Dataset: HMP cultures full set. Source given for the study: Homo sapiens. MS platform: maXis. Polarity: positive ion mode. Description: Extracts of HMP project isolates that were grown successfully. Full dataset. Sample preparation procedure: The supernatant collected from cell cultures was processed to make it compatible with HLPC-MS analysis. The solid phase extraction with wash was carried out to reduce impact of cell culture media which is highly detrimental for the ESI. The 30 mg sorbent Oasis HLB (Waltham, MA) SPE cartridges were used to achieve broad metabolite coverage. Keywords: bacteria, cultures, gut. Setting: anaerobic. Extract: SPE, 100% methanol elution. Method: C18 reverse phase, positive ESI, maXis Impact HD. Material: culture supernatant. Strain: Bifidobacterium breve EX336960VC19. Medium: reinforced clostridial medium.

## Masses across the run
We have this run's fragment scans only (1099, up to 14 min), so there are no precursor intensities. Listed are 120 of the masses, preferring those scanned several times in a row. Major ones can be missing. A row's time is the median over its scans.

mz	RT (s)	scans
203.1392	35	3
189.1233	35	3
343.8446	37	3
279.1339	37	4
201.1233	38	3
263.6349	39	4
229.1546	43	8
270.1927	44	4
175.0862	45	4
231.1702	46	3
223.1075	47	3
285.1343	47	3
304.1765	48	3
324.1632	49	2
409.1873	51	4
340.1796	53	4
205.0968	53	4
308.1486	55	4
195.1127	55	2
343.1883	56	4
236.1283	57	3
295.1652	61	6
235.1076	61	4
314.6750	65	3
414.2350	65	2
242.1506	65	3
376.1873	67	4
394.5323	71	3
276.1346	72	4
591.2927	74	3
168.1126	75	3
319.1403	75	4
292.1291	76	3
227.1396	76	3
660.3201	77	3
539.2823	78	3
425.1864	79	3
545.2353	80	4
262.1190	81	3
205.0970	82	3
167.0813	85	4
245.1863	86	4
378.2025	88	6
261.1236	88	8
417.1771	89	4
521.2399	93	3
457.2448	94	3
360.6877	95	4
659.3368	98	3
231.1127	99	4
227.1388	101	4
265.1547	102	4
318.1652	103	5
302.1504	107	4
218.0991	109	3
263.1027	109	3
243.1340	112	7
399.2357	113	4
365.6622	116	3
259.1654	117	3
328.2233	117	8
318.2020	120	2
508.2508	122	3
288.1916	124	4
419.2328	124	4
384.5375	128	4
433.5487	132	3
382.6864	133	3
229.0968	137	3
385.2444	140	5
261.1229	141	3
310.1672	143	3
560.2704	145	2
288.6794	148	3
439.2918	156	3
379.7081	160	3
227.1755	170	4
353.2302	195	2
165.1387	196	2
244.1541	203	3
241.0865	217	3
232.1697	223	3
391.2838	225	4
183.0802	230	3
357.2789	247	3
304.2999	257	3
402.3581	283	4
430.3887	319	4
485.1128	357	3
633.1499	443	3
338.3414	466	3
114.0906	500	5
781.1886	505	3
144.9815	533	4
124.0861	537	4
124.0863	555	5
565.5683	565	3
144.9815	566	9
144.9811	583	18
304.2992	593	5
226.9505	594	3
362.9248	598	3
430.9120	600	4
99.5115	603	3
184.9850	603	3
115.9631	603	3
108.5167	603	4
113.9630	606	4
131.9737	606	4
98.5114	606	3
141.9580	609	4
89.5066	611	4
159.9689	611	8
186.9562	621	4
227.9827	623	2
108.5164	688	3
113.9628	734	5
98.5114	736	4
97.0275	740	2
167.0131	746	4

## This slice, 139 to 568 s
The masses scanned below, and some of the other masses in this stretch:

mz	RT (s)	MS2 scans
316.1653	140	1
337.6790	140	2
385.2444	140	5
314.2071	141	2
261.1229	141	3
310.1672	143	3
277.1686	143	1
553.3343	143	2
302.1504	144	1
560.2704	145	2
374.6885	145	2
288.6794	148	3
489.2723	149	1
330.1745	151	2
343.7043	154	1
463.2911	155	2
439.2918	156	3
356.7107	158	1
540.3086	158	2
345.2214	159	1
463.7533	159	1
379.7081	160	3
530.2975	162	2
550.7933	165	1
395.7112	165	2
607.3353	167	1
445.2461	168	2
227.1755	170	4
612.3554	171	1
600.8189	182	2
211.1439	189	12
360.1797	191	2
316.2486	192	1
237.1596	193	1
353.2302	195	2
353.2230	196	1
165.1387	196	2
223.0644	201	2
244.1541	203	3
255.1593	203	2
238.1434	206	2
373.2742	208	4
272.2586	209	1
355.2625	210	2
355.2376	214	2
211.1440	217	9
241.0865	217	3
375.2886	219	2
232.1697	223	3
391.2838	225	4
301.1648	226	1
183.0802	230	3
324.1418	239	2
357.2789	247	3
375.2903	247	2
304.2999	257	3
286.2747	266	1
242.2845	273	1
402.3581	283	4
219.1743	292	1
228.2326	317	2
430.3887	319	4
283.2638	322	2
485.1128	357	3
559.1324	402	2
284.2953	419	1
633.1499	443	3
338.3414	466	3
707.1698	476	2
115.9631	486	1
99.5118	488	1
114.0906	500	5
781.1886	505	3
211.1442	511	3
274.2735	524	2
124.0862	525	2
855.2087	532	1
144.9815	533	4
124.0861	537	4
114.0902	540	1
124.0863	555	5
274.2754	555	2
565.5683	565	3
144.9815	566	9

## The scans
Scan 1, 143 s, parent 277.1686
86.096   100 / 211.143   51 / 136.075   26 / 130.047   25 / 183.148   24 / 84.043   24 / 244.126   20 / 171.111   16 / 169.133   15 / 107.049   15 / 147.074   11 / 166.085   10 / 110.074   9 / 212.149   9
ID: Tentative composition C19H21N2+. This scan alone may not settle the call. Much of the strong signal is not assigned to this ion.

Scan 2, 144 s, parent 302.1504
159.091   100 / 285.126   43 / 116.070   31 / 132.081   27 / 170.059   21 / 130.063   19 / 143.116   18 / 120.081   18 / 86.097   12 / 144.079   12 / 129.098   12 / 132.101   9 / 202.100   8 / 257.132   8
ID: [M+H]+ of C16H19N3O3; probably trp-pro, NC(Cc1c[nH]c2ccccc12)C(=O)N1CCCC1C(=O)O or a near isomer. Likely class: Carboxylic acids and derivatives.
Peak assignments: 170.059 = C11H8NO+ (loss of C5H12N2O2); 159.091 = C10H11N2+ (loss of C6H9NO3); 144.079 = C10H10N+ (loss of C6H10N2O3); 132.101 = C6H14NO2+ (loss of C10H6N2O); 130.063 = C9H8N+ (loss of C7H12N2O3); 120.081 = C8H10N+ (loss of C8H10N2O3); 116.070 = C5H10NO2+ (loss of C11H10N2O); 86.097 = C5H12N+

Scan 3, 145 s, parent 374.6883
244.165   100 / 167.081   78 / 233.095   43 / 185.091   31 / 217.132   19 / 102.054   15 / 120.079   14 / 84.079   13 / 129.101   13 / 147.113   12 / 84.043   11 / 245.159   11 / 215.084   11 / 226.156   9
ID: Low-mass fragments fit 102.054 C4H8NO2+, 84.079 C5H10N+. No formula scored well. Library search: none.

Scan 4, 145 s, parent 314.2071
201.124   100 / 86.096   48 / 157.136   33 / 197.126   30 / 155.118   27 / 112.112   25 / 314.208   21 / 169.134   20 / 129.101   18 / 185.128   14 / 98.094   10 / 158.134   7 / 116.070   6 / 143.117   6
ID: The ion is C15H28N3O4+. Likely class: Carboxylic acids and derivatives. This scan alone may not settle the call.
Peak assignments: 201.124 = C12H15N3+•; 197.126 = C10H17N2O2+ (loss of C5H11NO2); 185.128 = C9H17N2O2+ (loss of C6H11NO2); 169.134 = C9H17N2O+ (loss of C6H11NO3); 155.118 = C8H15N2O+ (loss of C7H13NO3); 143.117 = C7H15N2O+ (loss of C8H13NO3); 129.101 = C6H13N2O+ (loss of C9H15NO3); 116.070 = C5H10NO2+ (loss of C10H18N2O2); 112.112 = C7H14N+; 86.096 = C5H12N+

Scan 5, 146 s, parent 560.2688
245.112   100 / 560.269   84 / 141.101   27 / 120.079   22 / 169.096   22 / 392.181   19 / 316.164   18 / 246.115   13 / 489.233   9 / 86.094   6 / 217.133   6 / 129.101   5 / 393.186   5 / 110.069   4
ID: [M+H]+ of C27H37N5O8; probably CC(N)C(=O)N1CCCC1C(=O)NC(Cc1ccccc1)C(=O)N1CCCC1C(=O)NC(CCC(=O)O)C(=O)O or a near isomer. Likely class: Polypeptides.
Peak assignments: 489.233 = C24H33N4O7+ (loss of C3H5NO); 316.164 = C17H22N3O3+; 245.112 = C10H17N2O5+; 217.133 = C13H17N2O+; 169.096 = C8H13N2O2+; 141.101 = C7H13N2O+; 129.101 = C6H13N2O+; 120.079 = C8H10N+

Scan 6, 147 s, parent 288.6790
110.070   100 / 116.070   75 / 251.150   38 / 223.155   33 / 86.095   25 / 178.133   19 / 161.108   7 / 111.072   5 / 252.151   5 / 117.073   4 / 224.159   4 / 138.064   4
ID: Low-mass fragments fit 86.095 C5H12N+. No formula scored well. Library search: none.

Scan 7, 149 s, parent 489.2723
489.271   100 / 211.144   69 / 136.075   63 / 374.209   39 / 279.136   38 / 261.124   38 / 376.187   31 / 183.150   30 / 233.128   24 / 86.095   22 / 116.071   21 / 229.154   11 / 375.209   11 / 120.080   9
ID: [M+H]+ of C25H36N4O6; a weak lead is CC(C)CC(N)C(=O)N1CCCC1C(=O)NC(Cc1ccc(O)cc1)C(=O)N1CCCC1C(=O)O or something close to it. Likely class: Polypeptides.
Peak assignments: 489.271 = C25H37N4O6+ (precursor); 279.136 = C19H19O2+; 233.128 = C13H17N2O2+; 229.154 = C11H21N2O3+; 211.144 = C11H19N2O2+; 136.075 = C8H10NO+; 120.080 = C8H10N+; 86.095 = C5H12N+
Ranked candidates for C25H36N4O6 [M+H]+: CC(C)CC(N)C(=O)N1CCCC1C(=O)NC(Cc1ccc(O)cc1)C(=O)N1CCCC1C(=O)O: 34%; CCC(C)C(N)C(=O)N1CCCC1C(=O)NC(Cc1ccc(O)cc1)C(=O)N1CCCC1C(=O)O (in silico): 6%; not listed: 60%

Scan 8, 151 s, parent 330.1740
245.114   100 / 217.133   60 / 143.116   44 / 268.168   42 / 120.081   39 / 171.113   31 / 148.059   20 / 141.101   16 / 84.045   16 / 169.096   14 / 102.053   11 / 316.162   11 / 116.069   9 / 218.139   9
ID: Low-mass fragments fit 120.081 C8H10N+, 116.069 C5H10NO2+, 84.045 C4H6NO+. No formula scored well. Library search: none.

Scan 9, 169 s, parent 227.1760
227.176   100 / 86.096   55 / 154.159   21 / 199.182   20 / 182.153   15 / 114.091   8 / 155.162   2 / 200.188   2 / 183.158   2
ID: [M+H]+ of C12H22N2O2; a weak lead is Cyclo(L-leucyl-leucyl), CC(C)CC1NC(=O)C(CC(C)C)NC1=O or something close to it. Likely class: Carboxylic acids and derivatives.
Peak assignments: 227.176 = C12H23N2O2+ (precursor); 182.153 = C11H20NO+ (loss of CH3NO); 154.159 = C10H20N+ (loss of C2H3NO2); 114.091 = C6H12NO+ (loss of C6H11NO); 86.096 = C5H12N+ (loss of C7H11NO2)

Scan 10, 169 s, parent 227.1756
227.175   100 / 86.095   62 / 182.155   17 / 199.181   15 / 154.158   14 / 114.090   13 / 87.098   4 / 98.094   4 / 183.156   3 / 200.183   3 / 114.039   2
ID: Ion C12H23N2O2+, likely [M+H]+ of C12H22N2O2; structure open. Likely class: Carboxylic acids and derivatives. This scan alone may not settle the call.
Peak assignments: 227.175 = C12H23N2O2+ (precursor); 154.158 = C10H20N+ (loss of C2H3NO2); 114.090 = C6H12NO+ (loss of C6H11NO); 86.095 = C5H12N+ (loss of C7H11NO2)
Ranked candidates for C12H22N2O2 [M+H]+: Cyclo(L-leucyl-leucyl), CC(C)CC1NC(=O)C(CC(C)C)NC1=O: 30%; Cyclo-(Leu-Ile), CCC(C)C1N=C(O)C(CC(C)C)N=C1O: 9%; cyclo(L-isoleucyl-isoleucyl), CCC(C)C1NC(=O)C(C(C)CC)NC1=O: 5%; not listed: 56%

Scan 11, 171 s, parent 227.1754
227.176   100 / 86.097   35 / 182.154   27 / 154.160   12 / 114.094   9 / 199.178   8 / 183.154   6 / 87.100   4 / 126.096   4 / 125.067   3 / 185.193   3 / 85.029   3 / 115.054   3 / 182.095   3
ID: Ion C12H23N2O2+, likely [M+H]+ of C12H22N2O2; structure open. Likely class: Carboxylic acids and derivatives. This scan alone may not settle the call.
Peak assignments: 227.176 = C12H23N2O2+ (precursor); 182.154 = C11H20NO+ (loss of CH3NO); 115.054 = C9H7+; 86.097 = C5H12N+ (loss of C7H11NO2)
Ranked candidates for C12H22N2O2 [M+H]+: Cyclo(L-leucyl-leucyl), CC(C)CC1NC(=O)C(CC(C)C)NC1=O: 40%; Cyclo-(Leu-Ile), CCC(C)C1N=C(O)C(CC(C)C)N=C1O: 9%; cyclo(L-isoleucyl-isoleucyl), CCC(C)C1NC(=O)C(C(C)CC)NC1=O: 5%; not listed: 46%

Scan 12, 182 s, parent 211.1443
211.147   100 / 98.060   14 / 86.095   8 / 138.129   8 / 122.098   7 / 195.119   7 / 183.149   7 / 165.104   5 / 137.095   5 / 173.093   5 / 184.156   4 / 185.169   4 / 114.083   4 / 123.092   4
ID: Mass differences fit CO to 183.149. Low-mass fragments fit 123.092 C7H11N2+, 98.060 C5H8NO+. No formula scored well. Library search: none.

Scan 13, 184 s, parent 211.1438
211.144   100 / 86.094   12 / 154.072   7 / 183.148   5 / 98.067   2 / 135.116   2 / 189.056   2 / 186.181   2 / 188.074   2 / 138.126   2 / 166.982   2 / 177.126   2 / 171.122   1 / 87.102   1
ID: Ion C11H19N2O2+, likely [M+H]+ of C11H18N2O2; structure open.

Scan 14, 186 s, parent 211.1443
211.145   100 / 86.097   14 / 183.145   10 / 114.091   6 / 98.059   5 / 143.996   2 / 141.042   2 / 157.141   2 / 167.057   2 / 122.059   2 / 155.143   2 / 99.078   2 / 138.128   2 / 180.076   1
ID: Low-mass fragments fit 155.143 C10H19O+, 138.128 C9H16N+, 86.097 C5H12N+. No formula scored well. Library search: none.

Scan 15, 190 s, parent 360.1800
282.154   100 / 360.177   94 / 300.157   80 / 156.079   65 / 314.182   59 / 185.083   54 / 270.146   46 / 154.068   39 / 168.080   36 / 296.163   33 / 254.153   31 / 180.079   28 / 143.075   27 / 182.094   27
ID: Ion C20H26NO5+, likely [M+H]+ of C20H25NO5; structure open. This scan alone may not settle the call.
Peak assignments: 360.177 = C20H26NO5+ (precursor); 300.157 = C18H22NO3+ (loss of C2H4O2); 296.163 = C19H22NO2+ (loss of CH2O2 + H2O); 270.146 = C17H20NO2+ (loss of C3H6O3); 254.153 = C17H20NO+ (loss of C3H6O4); 185.083 = C12H11NO+•; 182.094 = C13H12N+ (loss of C7H14O5); 180.079 = C13H10N+ (loss of C7H16O5); 168.080 = C12H10N+ (loss of C8H16O5); 156.079 = C11H10N+

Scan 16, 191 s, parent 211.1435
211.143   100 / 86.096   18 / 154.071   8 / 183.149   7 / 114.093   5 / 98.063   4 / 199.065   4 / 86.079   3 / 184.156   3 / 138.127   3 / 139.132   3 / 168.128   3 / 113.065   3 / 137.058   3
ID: [M+H]+ of C11H18N2O2; a weak lead is Cyclo(proline-leucine), CC(C)CC1NC(=O)C2CCCN2C1=O or something close to it.

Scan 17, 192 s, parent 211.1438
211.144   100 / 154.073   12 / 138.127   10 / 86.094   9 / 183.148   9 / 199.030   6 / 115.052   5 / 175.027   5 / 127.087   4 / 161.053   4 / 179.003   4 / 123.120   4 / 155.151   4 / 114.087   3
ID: [M+H]+ of C11H18N2O2; a weak lead is Cyclo(proline-leucine), CC(C)CC1NC(=O)C2CCCN2C1=O or something close to it.

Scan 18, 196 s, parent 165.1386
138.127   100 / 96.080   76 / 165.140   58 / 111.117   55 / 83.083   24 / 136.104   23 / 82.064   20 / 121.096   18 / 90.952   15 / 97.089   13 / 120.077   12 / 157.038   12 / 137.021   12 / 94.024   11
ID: Mass differences fit HCN to 138.127. Low-mass fragments fit 138.127 C9H16N+, 96.080 C6H10N+. No formula scored well. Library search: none.

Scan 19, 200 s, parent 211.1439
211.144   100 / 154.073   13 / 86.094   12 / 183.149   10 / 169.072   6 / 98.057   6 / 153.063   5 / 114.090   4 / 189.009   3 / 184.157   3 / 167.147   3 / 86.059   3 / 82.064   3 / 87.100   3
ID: [M+H]+ of C11H18N2O2; a weak lead is Cyclo(proline-leucine), CC(C)CC1NC(=O)C2CCCN2C1=O or something close to it.

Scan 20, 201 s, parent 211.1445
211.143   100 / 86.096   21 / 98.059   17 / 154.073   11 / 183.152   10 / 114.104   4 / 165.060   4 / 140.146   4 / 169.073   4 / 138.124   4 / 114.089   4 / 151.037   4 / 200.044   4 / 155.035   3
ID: [M+H]+ of C11H18N2O2; a weak lead is Cyclo(proline-leucine), CC(C)CC1NC(=O)C2CCCN2C1=O or something close to it.

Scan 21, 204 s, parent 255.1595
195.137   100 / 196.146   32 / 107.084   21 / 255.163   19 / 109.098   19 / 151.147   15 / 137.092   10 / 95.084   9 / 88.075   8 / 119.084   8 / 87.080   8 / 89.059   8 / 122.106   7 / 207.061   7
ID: Tentative composition C14H23O4+.
Peak assignments: 195.137 = C12H19O2+ (loss of C2H4O2); 151.147 = C11H19+ (loss of C3H4O4); 119.084 = C9H11+ (loss of C5H12O4); 107.084 = C8H11+ (loss of C6H12O4); 95.084 = C7H11+ (loss of C7H12O4); 87.080 = C5H11O+ (loss of C9H12O3)
Ranked candidates for C14H22O4 [M+H]+: CCC1(C)CC(OC(C)=O)C=C(C)C1C(=O)OC: 14%; COC(=O)C1CC2(C)CC(C)C1CC2OC(C)=O: 11%; not listed: 75%

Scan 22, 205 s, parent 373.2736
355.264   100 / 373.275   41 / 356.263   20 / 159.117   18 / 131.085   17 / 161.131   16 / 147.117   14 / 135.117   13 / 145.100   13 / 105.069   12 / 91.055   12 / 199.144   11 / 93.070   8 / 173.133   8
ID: The ion is C24H37O3+. This scan alone may not settle the call.

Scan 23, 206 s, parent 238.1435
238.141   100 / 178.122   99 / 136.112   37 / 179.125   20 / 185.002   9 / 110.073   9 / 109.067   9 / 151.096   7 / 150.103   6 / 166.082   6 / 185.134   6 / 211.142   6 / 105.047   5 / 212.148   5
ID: Ion C13H20NO3+, likely [M+H]+ of C13H19NO3; structure open.
Peak assignments: 238.141 = C13H20NO3+ (precursor); 178.122 = C11H16NO+ (loss of C2H4O2); 136.112 = C9H14N+ (loss of C4H6O3)

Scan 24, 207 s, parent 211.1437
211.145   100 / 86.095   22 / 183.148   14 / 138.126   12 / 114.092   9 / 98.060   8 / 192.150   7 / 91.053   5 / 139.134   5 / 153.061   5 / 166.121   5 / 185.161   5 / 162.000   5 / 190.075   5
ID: Mass differences fit CO to 183.148, CH3NO to 166.121. Low-mass fragments fit 86.095 C5H12N+. Ranked ion formulas (unconfirmed): C11H19N2O2+ 0.32. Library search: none.

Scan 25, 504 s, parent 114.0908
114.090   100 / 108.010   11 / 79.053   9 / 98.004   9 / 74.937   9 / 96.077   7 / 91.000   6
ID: The ion is C6H12NO+. This scan alone may not settle the call.

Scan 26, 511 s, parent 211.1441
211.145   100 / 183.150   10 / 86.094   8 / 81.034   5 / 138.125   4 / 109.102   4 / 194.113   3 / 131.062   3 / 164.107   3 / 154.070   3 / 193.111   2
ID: Ion C11H19N2O2+, likely [M+H]+ of C11H18N2O2; structure open.

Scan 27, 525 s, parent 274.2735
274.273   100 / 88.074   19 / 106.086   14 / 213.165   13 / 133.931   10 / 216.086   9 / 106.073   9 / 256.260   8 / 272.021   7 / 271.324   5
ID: The ion is C16H36NO2+.

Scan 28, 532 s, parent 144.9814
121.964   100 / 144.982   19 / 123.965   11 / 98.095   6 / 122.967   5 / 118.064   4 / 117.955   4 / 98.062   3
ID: Reads as inorganic or metal-containing ion.

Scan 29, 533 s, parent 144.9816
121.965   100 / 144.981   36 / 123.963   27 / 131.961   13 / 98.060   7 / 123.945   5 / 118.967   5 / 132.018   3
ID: Reads as inorganic or metal-containing ion.

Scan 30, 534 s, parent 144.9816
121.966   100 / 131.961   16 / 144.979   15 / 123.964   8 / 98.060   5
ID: Reads as inorganic or metal-containing ion.

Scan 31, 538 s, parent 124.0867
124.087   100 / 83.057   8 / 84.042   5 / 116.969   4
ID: Tentative composition C6H10N3+.

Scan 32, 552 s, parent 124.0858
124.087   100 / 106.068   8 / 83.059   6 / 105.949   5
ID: Tentative composition C6H10N3+. This scan alone may not settle the call.

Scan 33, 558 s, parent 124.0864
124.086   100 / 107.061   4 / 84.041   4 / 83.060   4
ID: The ion is C6H10N3+. This scan alone may not settle the call.

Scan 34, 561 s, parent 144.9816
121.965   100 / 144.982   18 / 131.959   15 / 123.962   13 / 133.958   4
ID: Reads as inorganic or metal-containing ion.

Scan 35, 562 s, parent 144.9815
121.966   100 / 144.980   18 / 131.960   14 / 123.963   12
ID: Reads as inorganic or metal-containing ion.

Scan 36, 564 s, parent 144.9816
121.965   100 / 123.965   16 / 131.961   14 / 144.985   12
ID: Reads as inorganic or metal-containing ion.

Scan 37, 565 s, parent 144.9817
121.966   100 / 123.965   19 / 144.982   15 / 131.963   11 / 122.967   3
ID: Reads as inorganic or metal-containing ion.

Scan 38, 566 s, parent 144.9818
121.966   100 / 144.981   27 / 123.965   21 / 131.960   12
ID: Reads as inorganic or metal-containing ion.

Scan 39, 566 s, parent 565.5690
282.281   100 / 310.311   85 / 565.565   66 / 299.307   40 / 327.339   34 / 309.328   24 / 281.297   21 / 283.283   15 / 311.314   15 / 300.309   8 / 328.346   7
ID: The ion is C36H73N2O2+. This scan alone may not settle the call.

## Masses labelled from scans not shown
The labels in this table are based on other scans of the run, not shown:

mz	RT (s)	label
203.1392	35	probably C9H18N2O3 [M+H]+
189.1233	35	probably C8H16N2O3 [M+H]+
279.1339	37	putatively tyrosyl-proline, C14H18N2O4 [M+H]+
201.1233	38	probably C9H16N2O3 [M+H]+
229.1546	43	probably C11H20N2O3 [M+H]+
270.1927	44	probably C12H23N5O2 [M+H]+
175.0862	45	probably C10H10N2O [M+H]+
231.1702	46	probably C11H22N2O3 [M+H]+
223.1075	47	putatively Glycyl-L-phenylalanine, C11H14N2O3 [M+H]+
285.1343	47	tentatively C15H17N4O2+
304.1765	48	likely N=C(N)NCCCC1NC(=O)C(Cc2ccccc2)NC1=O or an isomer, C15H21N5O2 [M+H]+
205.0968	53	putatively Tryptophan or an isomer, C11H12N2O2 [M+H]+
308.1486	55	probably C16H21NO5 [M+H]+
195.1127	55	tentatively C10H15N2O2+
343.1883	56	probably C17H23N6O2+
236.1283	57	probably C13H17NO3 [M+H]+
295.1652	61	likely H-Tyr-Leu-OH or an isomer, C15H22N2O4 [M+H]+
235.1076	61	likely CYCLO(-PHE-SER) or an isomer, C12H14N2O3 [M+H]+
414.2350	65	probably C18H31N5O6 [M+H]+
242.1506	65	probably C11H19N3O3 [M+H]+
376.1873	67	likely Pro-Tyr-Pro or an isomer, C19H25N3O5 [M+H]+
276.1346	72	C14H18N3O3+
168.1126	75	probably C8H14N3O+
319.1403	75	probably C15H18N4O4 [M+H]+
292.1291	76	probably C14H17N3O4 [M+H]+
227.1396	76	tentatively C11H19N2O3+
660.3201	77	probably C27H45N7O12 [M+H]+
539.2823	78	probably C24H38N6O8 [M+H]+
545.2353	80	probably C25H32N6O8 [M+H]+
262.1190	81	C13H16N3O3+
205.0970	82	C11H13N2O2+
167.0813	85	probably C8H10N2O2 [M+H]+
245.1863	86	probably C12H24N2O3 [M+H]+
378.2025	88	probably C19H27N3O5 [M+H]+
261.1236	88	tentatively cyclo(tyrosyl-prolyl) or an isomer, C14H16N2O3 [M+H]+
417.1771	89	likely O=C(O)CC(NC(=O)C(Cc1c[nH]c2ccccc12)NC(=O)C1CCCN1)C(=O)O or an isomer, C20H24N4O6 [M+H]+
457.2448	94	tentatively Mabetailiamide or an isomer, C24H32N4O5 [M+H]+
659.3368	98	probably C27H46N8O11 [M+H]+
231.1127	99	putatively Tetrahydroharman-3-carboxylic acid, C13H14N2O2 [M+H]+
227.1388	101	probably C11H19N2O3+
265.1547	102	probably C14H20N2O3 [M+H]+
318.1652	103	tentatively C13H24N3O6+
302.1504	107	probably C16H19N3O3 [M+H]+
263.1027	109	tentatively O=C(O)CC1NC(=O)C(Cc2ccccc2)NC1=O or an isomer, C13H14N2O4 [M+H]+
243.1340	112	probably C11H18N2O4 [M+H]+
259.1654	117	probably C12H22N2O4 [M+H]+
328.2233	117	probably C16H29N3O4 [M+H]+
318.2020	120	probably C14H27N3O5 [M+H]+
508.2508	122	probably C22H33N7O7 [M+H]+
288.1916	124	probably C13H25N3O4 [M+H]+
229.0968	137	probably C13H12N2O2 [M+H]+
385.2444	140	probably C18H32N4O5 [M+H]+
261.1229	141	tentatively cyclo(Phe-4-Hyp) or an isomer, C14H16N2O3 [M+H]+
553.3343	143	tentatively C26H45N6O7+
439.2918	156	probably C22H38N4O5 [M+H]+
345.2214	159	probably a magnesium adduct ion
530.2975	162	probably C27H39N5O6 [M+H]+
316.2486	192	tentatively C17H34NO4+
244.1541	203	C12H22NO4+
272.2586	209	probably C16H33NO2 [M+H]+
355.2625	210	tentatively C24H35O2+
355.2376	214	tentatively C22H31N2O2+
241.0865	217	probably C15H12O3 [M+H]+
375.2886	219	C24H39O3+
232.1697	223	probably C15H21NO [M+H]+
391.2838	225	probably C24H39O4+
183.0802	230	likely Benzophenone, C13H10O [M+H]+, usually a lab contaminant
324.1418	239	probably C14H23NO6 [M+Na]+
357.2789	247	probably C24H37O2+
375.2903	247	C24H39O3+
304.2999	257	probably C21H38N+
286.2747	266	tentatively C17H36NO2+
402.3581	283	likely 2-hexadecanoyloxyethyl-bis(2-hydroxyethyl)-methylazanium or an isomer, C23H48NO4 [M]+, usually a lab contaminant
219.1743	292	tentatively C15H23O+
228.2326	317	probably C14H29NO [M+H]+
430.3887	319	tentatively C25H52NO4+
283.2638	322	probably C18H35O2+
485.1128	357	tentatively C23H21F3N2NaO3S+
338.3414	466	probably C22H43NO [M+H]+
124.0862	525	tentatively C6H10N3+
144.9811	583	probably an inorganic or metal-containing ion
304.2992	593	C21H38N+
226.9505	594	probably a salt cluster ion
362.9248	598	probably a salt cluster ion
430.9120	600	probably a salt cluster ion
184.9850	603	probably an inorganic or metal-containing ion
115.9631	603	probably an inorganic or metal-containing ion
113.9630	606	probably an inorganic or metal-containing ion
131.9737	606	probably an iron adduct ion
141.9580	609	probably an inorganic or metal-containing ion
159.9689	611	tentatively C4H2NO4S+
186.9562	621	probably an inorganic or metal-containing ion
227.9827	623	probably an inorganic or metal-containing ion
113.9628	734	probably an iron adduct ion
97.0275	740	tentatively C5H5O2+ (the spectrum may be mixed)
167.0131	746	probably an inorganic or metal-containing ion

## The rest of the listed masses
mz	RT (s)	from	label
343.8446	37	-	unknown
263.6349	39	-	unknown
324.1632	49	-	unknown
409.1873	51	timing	probably [2M+H]+ of the molecule that gives 205.0968 (putatively Tryptophan or an isomer)
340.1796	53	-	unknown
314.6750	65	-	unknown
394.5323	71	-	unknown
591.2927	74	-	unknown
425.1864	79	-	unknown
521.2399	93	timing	probably [2M+H]+ of the molecule that gives 261.1236 (tentatively cyclo(tyrosyl-prolyl) or an isomer)
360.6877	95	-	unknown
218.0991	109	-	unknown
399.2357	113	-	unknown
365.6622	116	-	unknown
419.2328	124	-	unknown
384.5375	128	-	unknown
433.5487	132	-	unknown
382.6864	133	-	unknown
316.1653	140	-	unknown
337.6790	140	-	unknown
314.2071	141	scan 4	probably C15H28N3O4+
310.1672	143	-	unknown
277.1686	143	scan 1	tentatively C19H21N2+ (the spectrum may be mixed)
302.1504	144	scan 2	likely trp-pro or an isomer, C16H19N3O3 [M+H]+
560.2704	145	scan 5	likely CC(N)C(=O)N1CCCC1C(=O)NC(Cc1ccccc1)C(=O)N1CCCC1C(=O)NC(CCC(=O)O)C(=O)O or an isomer, C27H37N5O8 [M+H]+
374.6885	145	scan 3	unknown
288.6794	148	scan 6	unknown
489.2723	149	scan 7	tentatively CC(C)CC(N)C(=O)N1CCCC1C(=O)NC(Cc1ccc(O)cc1)C(=O)N1CCCC1C(=O)O or an isomer, C25H36N4O6 [M+H]+
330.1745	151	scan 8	unknown
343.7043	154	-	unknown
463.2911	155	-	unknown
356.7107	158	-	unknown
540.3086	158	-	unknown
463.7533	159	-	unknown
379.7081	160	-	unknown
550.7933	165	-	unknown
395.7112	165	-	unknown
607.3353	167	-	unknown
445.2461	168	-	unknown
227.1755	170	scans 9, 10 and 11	tentatively Cyclo(L-leucyl-leucyl) or an isomer, C12H22N2O2 [M+H]+
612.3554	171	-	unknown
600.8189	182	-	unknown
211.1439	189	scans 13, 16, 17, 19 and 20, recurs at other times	tentatively Cyclo(proline-leucine) or an isomer, C11H18N2O2 [M+H]+ (perhaps background, or a peak's tail)
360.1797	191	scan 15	probably C20H25NO5 [M+H]+
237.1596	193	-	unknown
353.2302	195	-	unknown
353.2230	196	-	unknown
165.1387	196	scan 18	unknown
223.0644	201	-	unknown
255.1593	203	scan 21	tentatively C14H23O4+
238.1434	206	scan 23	probably C13H19NO3 [M+H]+
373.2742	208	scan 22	probably C24H37O3+
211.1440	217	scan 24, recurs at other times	unknown (perhaps background, or a peak's tail)
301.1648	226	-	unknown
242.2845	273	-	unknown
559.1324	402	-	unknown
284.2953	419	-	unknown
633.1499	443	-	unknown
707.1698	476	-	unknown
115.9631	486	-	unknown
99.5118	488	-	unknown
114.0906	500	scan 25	probably C6H12NO+
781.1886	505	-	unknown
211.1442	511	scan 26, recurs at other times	probably C11H18N2O2 [M+H]+ (perhaps background, or a peak's tail)
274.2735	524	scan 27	probably C16H36NO2+
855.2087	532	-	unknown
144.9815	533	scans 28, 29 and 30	probably an inorganic or metal-containing ion
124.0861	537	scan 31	tentatively C6H10N3+
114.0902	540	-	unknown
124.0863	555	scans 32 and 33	tentatively C6H10N3+
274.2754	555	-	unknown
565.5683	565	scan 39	probably C36H73N2O2+
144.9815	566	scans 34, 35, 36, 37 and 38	probably an inorganic or metal-containing ion
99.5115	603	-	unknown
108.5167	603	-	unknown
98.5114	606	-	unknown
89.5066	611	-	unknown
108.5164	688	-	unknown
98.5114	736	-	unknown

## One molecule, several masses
- At 53 s, 2 masses probably come from one molecule, putatively Tryptophan or an isomer (C11H12N2O2): 205.0968 [M+H]+ and 409.1873 [2M+H]+.
- At 88 s, 2 masses probably come from one molecule, tentatively cyclo(tyrosyl-prolyl) or an isomer (C14H16N2O3): 261.1236 [M+H]+ and 521.2399 [2M+H]+.